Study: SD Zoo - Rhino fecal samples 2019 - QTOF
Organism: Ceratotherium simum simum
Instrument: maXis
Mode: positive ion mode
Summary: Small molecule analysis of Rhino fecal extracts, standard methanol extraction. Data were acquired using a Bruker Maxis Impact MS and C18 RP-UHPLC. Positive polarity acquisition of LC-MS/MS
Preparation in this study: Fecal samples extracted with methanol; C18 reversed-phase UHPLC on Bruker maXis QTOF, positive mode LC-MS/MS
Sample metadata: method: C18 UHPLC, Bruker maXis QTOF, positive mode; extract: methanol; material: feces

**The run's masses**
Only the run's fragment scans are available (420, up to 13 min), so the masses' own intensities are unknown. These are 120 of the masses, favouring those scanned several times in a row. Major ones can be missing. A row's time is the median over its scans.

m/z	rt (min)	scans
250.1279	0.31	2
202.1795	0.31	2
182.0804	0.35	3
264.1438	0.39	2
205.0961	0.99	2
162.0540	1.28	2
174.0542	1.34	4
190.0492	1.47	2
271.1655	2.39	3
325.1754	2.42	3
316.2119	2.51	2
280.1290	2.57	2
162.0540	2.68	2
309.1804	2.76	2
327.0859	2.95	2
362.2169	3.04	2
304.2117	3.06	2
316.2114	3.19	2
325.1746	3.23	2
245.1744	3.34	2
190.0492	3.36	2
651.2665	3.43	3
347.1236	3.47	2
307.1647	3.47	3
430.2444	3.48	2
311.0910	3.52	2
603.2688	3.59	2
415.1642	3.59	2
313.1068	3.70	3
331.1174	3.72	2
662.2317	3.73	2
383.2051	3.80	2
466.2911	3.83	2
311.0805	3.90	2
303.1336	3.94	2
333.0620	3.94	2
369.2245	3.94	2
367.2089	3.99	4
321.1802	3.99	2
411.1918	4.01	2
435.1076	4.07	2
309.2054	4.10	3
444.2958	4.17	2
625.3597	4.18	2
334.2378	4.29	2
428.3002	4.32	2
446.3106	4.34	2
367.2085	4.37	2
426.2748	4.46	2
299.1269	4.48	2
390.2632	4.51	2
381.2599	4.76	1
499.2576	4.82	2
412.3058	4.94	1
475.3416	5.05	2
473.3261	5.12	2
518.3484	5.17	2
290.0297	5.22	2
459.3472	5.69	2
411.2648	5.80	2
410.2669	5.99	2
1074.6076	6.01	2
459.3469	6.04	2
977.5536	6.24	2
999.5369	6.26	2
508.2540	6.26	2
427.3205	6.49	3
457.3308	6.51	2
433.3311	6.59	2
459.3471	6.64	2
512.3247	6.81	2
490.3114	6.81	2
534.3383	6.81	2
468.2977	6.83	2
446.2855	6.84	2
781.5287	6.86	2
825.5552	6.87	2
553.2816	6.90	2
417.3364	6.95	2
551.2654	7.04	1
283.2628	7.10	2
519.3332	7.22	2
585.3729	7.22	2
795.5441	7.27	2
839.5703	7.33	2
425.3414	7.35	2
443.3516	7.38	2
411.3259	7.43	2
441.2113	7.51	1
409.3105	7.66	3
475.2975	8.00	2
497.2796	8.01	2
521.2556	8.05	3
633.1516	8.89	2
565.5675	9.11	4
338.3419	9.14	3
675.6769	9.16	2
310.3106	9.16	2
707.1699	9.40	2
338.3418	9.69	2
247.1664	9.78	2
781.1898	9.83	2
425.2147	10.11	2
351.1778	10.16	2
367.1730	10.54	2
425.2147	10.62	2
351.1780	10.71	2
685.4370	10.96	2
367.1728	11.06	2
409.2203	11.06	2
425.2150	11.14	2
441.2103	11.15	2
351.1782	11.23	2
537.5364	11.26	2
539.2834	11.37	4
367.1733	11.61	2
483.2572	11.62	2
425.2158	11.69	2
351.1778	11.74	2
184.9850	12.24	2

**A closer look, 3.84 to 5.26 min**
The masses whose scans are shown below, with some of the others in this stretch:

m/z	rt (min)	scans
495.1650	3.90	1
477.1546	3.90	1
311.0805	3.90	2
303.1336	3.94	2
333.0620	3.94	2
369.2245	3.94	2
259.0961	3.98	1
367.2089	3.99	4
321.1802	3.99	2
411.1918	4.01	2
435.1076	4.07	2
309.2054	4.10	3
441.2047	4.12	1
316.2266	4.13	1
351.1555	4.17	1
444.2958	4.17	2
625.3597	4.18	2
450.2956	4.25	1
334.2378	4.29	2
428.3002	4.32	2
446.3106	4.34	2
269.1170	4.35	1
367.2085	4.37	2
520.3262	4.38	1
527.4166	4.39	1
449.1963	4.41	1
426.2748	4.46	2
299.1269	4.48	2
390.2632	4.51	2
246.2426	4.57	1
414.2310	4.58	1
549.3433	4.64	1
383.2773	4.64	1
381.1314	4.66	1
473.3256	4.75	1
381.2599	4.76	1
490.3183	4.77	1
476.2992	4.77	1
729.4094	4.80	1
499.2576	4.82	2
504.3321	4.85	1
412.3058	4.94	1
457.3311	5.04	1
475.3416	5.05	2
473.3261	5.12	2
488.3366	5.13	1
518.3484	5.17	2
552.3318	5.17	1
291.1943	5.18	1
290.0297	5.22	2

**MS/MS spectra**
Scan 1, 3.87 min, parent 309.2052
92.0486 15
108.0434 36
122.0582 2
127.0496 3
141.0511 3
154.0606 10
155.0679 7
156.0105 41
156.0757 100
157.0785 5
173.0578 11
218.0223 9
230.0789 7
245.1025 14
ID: Tentative composition C18H29O4+. This scan alone may not settle the call. Some main peaks are unassigned, so the spectrum may be mixed.

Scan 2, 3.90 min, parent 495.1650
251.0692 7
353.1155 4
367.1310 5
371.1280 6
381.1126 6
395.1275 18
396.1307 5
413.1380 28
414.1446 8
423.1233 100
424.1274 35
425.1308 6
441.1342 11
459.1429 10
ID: Tentative composition C27H27O9+.
Peaks:
- 251.0692 = C16H11O3+
- 353.1155 = C24H17O3+
- 367.1310 = C25H19O3+
- 413.1380 = C26H21O5+
- 423.1233 = C27H19O5+
- 441.1342 = C27H21O6+
- 459.1429 = C27H23O7+

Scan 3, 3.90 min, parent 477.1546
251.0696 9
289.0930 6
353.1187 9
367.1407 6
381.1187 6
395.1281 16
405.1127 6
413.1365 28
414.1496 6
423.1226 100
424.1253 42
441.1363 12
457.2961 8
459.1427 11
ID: Ion C27H25O8+, likely [M+H]+ of C27H24O8; structure open.
Peaks:
- 251.0696 = C16H11O3+
- 289.0930 = C12H17O8+
- 395.1281 = C26H19O4+
- 405.1127 = C27H17O4+
- 413.1365 = C26H21O5+
- 423.1226 = C27H19O5+
- 459.1427 = C27H23O7+

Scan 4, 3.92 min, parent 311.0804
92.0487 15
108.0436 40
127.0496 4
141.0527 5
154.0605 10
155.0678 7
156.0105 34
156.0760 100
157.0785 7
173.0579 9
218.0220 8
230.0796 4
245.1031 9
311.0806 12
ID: Likely Sulfadimethoxine, COc1cc(NS(=O)(=O)c2ccc(N)cc2)nc(OC)n1 (C12H14N4O4S, [M+H]+). Class: Benzene and substituted derivatives.
Ranked candidates for C12H14N4O4S [M+H]+:
- Sulfadimethoxine, COc1cc(NS(=O)(=O)c2ccc(N)cc2)nc(OC)n1: 79%
- sulphamoprine, COc1cc(OC)nc(NS(=O)(=O)c2ccc(N)cc2)n1: 9%
- Sulfadoxine, COc1ncnc(NS(=O)(=O)c2ccc(N)cc2)c1OC: 5%
- other: 7%
Peaks:
- 92.0487 = C6H6N+
- 108.0436 = C6H6NO+
- 127.0496 = C5H7N2O2+
- 141.0527 = C7H9O3+
- 154.0605 = C6H8N3O2+
- 156.0105 = C6H6NO2S+
- 156.0760 = C6H10N3O2+
- 218.0220 = C6H8N3O4S+
- 245.1031 = C12H13N4O2+
- 311.0806 = C12H15N4O4S+ precursor

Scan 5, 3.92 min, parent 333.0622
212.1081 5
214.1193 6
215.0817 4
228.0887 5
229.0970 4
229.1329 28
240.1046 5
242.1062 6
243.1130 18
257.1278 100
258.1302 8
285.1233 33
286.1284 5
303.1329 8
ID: Elutes with scan 4, and the two masses fit one molecule, C12H14N4O4S, as [M+H]+ there and [M+Na]+ here. That would make the ion C12H14N4NaO4S+.

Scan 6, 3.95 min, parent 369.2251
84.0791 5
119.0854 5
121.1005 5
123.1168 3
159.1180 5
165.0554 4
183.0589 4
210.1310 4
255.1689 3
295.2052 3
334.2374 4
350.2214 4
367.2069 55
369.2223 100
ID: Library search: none. Formula: undetermined. Small ions: 123.1168 C9H15+, 84.0791 C5H10N+.

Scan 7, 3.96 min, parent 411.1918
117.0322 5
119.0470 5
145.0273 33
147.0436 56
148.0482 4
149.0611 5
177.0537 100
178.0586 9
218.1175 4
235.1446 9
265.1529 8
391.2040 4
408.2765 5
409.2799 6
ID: Likely COc1cc(C=CC(=O)NCCCCNC(=O)C=Cc2ccc(O)cc2)ccc1O (C23H26N2O5, [M+H]+). Class: Cinnamic acids and derivatives.
Ranked candidates for C23H26N2O5 [M+H]+:
- COc1cc(C=CC(=O)NCCCCNC(=O)C=Cc2ccc(O)cc2)ccc1O: 70%
- Coumaroyl feruloylputrescine, COc1cc(C=CC(=O)N(CCCCN)C(=O)C=Cc2ccc(O)cc2)ccc1O: 4%
- other: 26%
Peaks:
- 117.0322 = C8H5O+
- 119.0470 = C8H7O+
- 145.0273 = C9H5O2+
- 147.0436 = C9H7O2+ coumaroyl acylium
- 177.0537 = C10H9O3+ feruloyl acylium
- 265.1529 = C14H21N2O3+

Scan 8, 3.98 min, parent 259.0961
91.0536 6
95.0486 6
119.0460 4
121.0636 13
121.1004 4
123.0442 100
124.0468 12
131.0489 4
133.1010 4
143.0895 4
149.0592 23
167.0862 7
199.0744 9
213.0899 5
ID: Ion C15H15O4+, likely [M+H]+ of C15H14O4; structure open.
Ranked candidates for C15H14O4 [M+H]+:
- Demethylvestitol, Oc1ccc(C2COc3cc(O)ccc3C2)c(O)c1: 34%
- 3'-Hydroxyequol, Oc1ccc2c(c1)OCC(c1ccc(O)c(O)c1)C2: 3%
- other: 63%
Peaks:
- 91.0536 = C7H7+
- 95.0486 = C6H7O+
- 121.0636 = C8H9O+
- 123.0442 = C7H7O2+
- 149.0592 = C9H9O2+
- 167.0862 = C13H11+
- 199.0744 = C13H11O2+
- 213.0899 = C14H13O2+

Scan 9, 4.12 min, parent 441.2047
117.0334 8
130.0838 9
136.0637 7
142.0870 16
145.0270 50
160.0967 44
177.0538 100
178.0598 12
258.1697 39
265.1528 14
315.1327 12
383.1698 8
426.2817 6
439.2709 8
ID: [M+H]+ of C24H28N2O6; probably Diferuloyl putrescine, COc1cc(C=CC(=O)NCCCCNC(=O)C=Cc2ccc(O)c(OC)c2)ccc1O or a near isomer. Class: Cinnamic acids and derivatives.
Ranked candidates for C24H28N2O6 [M+H]+:
- Diferuloyl putrescine, COc1cc(C=CC(=O)NCCCCNC(=O)C=Cc2ccc(O)c(OC)c2)ccc1O: 45%
- other: 55%
Peaks:
- 117.0334 = C8H5O+
- 130.0838 = C6H12NO2+
- 142.0870 = C7H12NO2+
- 145.0270 = C9H5O2+
- 160.0967 = C7H14NO3+
- 177.0538 = C10H9O3+
- 265.1528 = C14H21N2O3+

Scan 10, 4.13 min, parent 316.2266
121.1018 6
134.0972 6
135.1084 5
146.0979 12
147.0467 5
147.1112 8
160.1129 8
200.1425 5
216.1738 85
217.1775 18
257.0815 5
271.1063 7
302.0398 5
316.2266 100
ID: Ion C20H30NO2+, likely [M+H]+ of C20H29NO2; structure open.
Peaks:
- 121.1018 = C9H13+
- 134.0972 = C9H12N+
- 200.1425 = C14H18N+
- 216.1738 = C15H22N+
- 316.2266 = C20H30NO2+ precursor

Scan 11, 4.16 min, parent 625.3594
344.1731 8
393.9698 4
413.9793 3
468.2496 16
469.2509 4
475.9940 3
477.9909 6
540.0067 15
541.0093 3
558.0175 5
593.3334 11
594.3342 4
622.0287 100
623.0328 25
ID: Ion formula C34H49N4O7+; adduct and structure open. This scan alone may not settle the call. Some main peaks are unassigned, so the spectrum may be mixed.

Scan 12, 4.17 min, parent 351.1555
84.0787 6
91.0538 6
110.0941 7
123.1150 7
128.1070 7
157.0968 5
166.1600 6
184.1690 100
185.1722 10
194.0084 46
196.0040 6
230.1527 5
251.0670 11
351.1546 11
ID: Ion C18H27N2OS2+, likely [M+H]+ of C18H26N2OS2; structure open. Class: Benzothiazoles.
Ranked candidates for C18H26N2OS2 [M+H]+:
- CC1(C)CC(O)CC(C)(C)N1CCSc1nc2ccccc2s1 (in silico): 21%
- other: 79%
Peaks:
- 84.0787 = C5H10N+
- 91.0538 = C7H7+
- 110.0941 = C7H12N+
- 123.1150 = C9H15+
- 128.1070 = C7H14NO+
- 184.1690 = C11H22NO+
- 194.0084 = C9H8NS2+
- 230.1527 = C15H20NO+
- 251.0670 = C12H15N2S2+
- 351.1546 = C18H27N2OS2+ precursor

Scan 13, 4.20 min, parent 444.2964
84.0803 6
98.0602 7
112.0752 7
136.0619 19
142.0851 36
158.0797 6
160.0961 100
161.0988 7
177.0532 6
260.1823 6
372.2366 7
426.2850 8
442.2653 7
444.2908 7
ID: Tentative composition C23H42NO7+. This scan alone may not settle the call.
Peaks:
- 84.0803 = C5H10N+
- 98.0602 = C5H8NO+
- 112.0752 = C6H10NO+
- 142.0851 = C7H12NO2+
- 158.0797 = C7H12NO3+
- 160.0961 = C7H14NO3+
- 177.0532 = C10H9O3+
- 260.1823 = C13H26NO4+
- 372.2366 = C19H34NO6+
- 426.2850 = C23H40NO6+
- 444.2908 = C23H42NO7+ precursor

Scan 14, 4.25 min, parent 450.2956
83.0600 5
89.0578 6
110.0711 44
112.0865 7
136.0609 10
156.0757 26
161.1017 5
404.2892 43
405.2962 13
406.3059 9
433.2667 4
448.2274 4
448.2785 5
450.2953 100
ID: Tentative composition C24H40N3O5+. Class: Carboxylic acids and derivatives.
Peaks:
- 83.0600 = C4H7N2+
- 110.0711 = C5H8N3+
- 112.0865 = C5H10N3+
- 136.0609 = C4H10NO4+
- 156.0757 = C6H10N3O2+
- 404.2892 = C23H38N3O3+
- 406.3059 = C23H40N3O3+
- 433.2667 = C24H37N2O5+
- 450.2953 = C24H40N3O5+ precursor

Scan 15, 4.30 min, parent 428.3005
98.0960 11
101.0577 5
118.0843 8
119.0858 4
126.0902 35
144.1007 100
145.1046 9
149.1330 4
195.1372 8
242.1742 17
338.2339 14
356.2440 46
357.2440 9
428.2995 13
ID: Tentative composition C23H42NO6+.
Peaks:
- 98.0960 = C6H12N+
- 101.0577 = C5H9O2+
- 118.0843 = C5H12NO2+
- 126.0902 = C7H12NO+
- 144.1007 = C7H14NO2+
- 195.1372 = C12H19O2+
- 242.1742 = C13H24NO3+
- 338.2339 = C19H32NO4+
- 356.2440 = C19H34NO5+
- 428.2995 = C23H42NO6+ precursor

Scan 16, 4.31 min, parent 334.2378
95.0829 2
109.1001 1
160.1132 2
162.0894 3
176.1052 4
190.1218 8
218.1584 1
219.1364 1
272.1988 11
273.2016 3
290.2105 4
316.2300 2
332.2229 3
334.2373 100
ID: Ion C20H32NO3+, likely [M+H]+ of C20H31NO3; structure open. This scan alone may not settle the call.
Peaks:
- 109.1001 = C8H13+
- 162.0894 = C10H12NO+
- 176.1052 = C11H14NO+
- 190.1218 = C12H16NO+
- 219.1364 = C14H19O2+
- 272.1988 = C18H26NO+
- 290.2105 = C18H28NO2+
- 334.2373 = C20H32NO3+ precursor

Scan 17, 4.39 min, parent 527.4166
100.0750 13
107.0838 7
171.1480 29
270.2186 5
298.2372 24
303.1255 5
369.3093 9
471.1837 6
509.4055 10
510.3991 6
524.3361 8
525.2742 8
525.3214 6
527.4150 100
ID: Ion C28H55N4O5+, likely [M+H]+ of C28H54N4O5; structure open. This scan alone may not settle the call.
Peaks:
- 100.0750 = C5H10NO+
- 107.0838 = C8H11+
- 171.1480 = C9H19N2O+
- 298.2372 = C17H32NO3+
- 509.4055 = C28H53N4O4+
- 527.4150 = C28H55N4O5+ precursor

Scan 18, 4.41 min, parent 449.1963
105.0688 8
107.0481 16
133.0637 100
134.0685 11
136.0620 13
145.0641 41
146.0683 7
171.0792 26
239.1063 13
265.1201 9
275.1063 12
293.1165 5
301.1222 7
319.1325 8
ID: Ion C27H29O6+, likely [M+H]+ of C27H28O6; structure open.
Peaks:
- 105.0688 = C8H9+
- 107.0481 = C7H7O+
- 133.0637 = C9H9O+
- 145.0641 = C10H9O+
- 171.0792 = C12H11O+
- 239.1063 = C16H15O2+
- 265.1201 = C18H17O2+
- 275.1063 = C19H15O2+
- 293.1165 = C19H17O3+
- 301.1222 = C21H17O2+
- 319.1325 = C21H19O3+

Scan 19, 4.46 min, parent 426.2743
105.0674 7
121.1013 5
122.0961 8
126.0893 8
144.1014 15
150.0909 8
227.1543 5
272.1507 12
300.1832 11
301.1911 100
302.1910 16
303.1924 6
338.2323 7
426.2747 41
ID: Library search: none. Tentative formulas, best first: C25H36N3O3+, score 0.17. Small ions: 122.0961 C8H12N+.

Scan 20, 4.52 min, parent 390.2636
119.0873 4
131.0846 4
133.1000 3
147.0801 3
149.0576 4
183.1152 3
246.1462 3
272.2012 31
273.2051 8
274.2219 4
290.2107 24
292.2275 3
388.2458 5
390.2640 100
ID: Ion C23H36NO4+, likely [M+H]+ of C23H35NO4; structure open.
Peaks:
- 131.0846 = C10H11+
- 133.1000 = C10H13+
- 147.0801 = C10H11O+
- 149.0576 = C9H9O2+
- 183.1152 = C14H15+
- 246.1462 = C15H20NO2+
- 272.2012 = C18H26NO+
- 290.2107 = C18H28NO2+
- 292.2275 = C18H30NO2+
- 390.2640 = C23H36NO4+ precursor

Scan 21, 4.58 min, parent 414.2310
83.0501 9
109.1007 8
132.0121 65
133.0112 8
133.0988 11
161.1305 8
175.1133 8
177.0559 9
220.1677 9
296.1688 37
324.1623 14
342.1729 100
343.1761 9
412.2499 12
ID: Ion C21H36NO5S+, likely [M+H]+ of C21H35NO5S; structure open.
Peaks:
- 83.0501 = C5H7O+
- 109.1007 = C8H13+
- 132.0121 = C4H6NO2S+
- 133.0988 = C10H13+
- 161.1305 = C12H17+
- 175.1133 = C9H19OS+
- 177.0559 = C7H13O3S+
- 220.1677 = C14H22NO+
- 296.1688 = C16H26NO2S+
- 324.1623 = C17H26NO3S+
- 342.1729 = C17H28NO4S+

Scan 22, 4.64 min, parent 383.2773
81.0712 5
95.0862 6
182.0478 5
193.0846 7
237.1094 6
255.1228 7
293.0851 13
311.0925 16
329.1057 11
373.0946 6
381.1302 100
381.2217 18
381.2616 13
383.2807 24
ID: Tentative composition C20H40NaO5+. This scan alone may not settle the call. Some main peaks are unassigned, so the spectrum may be mixed.

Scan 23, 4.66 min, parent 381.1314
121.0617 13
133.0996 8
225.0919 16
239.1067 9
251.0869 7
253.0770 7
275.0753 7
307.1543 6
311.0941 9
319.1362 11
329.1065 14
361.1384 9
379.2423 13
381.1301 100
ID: Tentative composition C20H22NaO6+. This scan alone may not settle the call.

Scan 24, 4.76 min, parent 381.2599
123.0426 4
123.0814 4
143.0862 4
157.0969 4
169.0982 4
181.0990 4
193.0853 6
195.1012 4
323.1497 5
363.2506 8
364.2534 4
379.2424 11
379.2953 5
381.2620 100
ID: Tentative composition C20H38NaO5+. This scan alone may not settle the call.
Peaks:
- 123.0814 = C8H11O+
- 143.0862 = C11H11+
- 195.1012 = C11H15O3+
- 363.2506 = C20H36NaO4+
- 381.2620 = C20H38NaO5+ precursor

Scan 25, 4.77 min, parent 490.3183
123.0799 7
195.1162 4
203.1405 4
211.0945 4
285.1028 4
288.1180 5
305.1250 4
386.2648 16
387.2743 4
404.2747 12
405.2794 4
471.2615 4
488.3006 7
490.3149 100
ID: Tentative composition C28H44NO6+. This scan alone may not settle the call.
Peaks:
- 123.0799 = C8H11O+
- 195.1162 = C15H15+
- 203.1405 = C14H19O+
- 211.0945 = C11H15O4+
- 288.1180 = C16H18NO4+
- 386.2648 = C24H36NO3+
- 404.2747 = C24H38NO4+
- 490.3149 = C28H44NO6+ precursor

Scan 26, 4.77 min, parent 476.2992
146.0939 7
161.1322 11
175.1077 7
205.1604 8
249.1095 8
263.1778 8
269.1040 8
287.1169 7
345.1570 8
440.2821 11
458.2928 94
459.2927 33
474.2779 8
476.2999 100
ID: Ion formula C27H42NO6+; adduct and structure open. This scan alone may not settle the call.

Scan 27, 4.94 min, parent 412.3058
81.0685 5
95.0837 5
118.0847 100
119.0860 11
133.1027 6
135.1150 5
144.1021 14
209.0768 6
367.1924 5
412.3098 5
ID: Tentative composition C23H42NO5+. Class: Carboxylic acids and derivatives.
Peaks:
- 81.0685 = C6H9+
- 95.0837 = C7H11+
- 118.0847 = C5H12NO2+
- 135.1150 = C10H15+
- 144.1021 = C7H14NO2+
- 209.0768 = C11H13O4+

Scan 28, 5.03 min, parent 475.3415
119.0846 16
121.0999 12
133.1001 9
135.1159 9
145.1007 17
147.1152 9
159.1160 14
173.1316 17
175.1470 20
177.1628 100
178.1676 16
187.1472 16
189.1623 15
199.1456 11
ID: Ion C29H47O5+, likely [M+H]+ of C29H46O5; structure open.
Peaks:
- 119.0846 = C9H11+
- 121.0999 = C9H13+
- 133.1001 = C10H13+
- 135.1159 = C10H15+
- 145.1007 = C11H13+
- 147.1152 = C11H15+
- 159.1160 = C12H15+
- 173.1316 = C13H17+
- 175.1470 = C13H19+
- 177.1628 = C13H21+
- 187.1472 = C14H19+
- 189.1623 = C14H21+
- 199.1456 = C15H19+

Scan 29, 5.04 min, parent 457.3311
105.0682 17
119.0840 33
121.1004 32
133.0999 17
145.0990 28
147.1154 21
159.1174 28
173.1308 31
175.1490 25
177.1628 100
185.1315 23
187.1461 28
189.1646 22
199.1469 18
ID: Appears at about the same time as scan 28, and the two masses fit one molecule, C29H46O5, as [M+H]+ there and [M+H-H2O]+ here. That would make the ion C29H45O4+.
Peaks:
- 105.0682 = C8H9+
- 119.0840 = C9H11+
- 121.1004 = C9H13+
- 133.0999 = C10H13+
- 145.0990 = C11H13+
- 147.1154 = C11H15+
- 159.1174 = C12H15+
- 173.1308 = C13H17+
- 177.1628 = C13H21+
- 185.1315 = C14H17+
- 187.1461 = C14H19+
- 189.1646 = C14H21+
- 199.1469 = C15H19+

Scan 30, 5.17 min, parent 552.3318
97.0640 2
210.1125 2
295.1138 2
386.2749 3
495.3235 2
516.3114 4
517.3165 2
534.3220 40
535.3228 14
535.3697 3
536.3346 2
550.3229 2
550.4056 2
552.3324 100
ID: Tentative composition C33H46NO6+. This scan alone may not settle the call.
Peaks:
- 97.0640 = C6H9O+
- 210.1125 = C11H16NO3+
- 295.1138 = C15H19O6+
- 516.3114 = C33H42NO4+
- 534.3220 = C33H44NO5+
- 552.3324 = C33H46NO6+ precursor

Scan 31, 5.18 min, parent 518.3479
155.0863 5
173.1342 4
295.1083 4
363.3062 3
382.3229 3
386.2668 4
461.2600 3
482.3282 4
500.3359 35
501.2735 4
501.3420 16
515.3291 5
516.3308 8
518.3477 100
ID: Tentative composition C30H48NO6+. This scan alone may not settle the call.
Peaks:
- 386.2668 = C24H36NO3+
- 482.3282 = C30H44NO4+
- 500.3359 = C30H46NO5+
- 518.3477 = C30H48NO6+ precursor

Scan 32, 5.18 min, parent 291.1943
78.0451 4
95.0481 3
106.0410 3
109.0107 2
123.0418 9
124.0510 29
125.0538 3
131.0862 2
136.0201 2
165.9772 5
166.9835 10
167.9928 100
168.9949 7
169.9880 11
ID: Tentative composition C18H27O3+. This scan alone may not settle the call. Some main peaks are unassigned, so the spectrum may be mixed.

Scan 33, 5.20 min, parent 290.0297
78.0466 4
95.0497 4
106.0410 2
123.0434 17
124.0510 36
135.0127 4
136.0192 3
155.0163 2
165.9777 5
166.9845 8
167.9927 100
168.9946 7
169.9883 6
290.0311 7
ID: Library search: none. Tentative formulas, best first: C10H12NO7S+, score 0.19.

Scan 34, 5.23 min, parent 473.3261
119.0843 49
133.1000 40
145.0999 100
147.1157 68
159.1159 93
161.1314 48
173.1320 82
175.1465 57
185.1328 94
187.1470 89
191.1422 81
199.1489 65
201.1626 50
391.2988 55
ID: Ion C29H45O5+, likely [M+H]+ of C29H44O5; structure open.
Peaks:
- 119.0843 = C9H11+
- 133.1000 = C10H13+
- 145.0999 = C11H13+
- 147.1157 = C11H15+
- 159.1159 = C12H15+
- 161.1314 = C12H17+
- 173.1320 = C13H17+
- 175.1465 = C13H19+
- 185.1328 = C14H17+
- 187.1470 = C14H19+
- 191.1422 = C13H19O+
- 199.1489 = C15H19+
- 201.1626 = C15H21+
- 391.2988 = C28H39O+

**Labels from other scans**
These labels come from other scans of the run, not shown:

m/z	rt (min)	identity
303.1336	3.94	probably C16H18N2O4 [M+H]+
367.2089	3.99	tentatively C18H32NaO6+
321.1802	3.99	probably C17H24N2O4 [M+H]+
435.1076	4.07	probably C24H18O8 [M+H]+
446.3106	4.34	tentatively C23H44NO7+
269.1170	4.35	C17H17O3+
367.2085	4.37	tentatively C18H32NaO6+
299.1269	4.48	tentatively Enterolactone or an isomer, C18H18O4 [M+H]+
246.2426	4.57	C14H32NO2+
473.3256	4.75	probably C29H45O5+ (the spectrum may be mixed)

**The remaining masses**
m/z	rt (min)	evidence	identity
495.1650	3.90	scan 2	tentatively C27H27O9+
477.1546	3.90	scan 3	probably C27H24O8 [M+H]+
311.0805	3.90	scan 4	likely Sulfadimethoxine, C12H14N4O4S [M+H]+, often an added standard
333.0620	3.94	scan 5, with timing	probably [M+Na]+ of the molecule that gives 311.0805 (likely Sulfadimethoxine), often an added standard
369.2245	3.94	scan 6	unknown
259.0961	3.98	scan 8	probably C15H14O4 [M+H]+
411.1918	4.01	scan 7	likely COc1cc(C=CC(=O)NCCCCNC(=O)C=Cc2ccc(O)cc2)ccc1O, C23H26N2O5 [M+H]+
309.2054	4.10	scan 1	tentatively C18H29O4+ (the spectrum may be mixed)
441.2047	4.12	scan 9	likely Diferuloyl putrescine or an isomer, C24H28N2O6 [M+H]+
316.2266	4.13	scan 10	probably C20H29NO2 [M+H]+
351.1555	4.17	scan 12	probably C18H26N2OS2 [M+H]+
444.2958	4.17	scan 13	tentatively C23H42NO7+
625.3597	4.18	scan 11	probably C34H49N4O7+ (the spectrum may be mixed)
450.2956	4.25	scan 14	tentatively C24H40N3O5+
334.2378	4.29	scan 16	probably C20H31NO3 [M+H]+
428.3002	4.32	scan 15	tentatively C23H42NO6+
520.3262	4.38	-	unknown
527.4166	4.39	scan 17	probably C28H54N4O5 [M+H]+
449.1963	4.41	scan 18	probably C27H28O6 [M+H]+
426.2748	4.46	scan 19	unknown
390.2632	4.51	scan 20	probably C23H35NO4 [M+H]+
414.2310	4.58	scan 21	probably C21H35NO5S [M+H]+
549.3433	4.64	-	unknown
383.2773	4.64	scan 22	tentatively C20H40NaO5+ (the spectrum may be mixed)
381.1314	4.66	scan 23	tentatively C20H22NaO6+
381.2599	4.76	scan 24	tentatively C20H38NaO5+
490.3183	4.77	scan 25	tentatively C28H44NO6+
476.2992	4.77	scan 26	probably C27H42NO6+
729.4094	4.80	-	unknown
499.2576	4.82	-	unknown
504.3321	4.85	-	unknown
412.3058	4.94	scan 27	tentatively C23H42NO5+
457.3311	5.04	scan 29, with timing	probably [M+H-H2O]+ of the molecule that gives 475.3416 (C29H46O5)
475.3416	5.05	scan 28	probably C29H46O5 [M+H]+
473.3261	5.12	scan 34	probably C29H44O5 [M+H]+
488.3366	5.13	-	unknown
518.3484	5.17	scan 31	tentatively C30H48NO6+
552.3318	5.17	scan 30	tentatively C33H46NO6+
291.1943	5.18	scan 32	tentatively C18H27O3+ (the spectrum may be mixed)
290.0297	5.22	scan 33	unknown

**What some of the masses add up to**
- At 3.90 min, 2 masses probably come from one molecule, likely Sulfadimethoxine (C12H14N4O4S), often an added standard: 311.0805 [M+H]+ and 333.0620 [M+Na]+.
- At 5.05 min, 2 masses probably come from one molecule, C29H46O5: 475.3416 [M+H]+ and 457.3311 [M+H-H2O]+.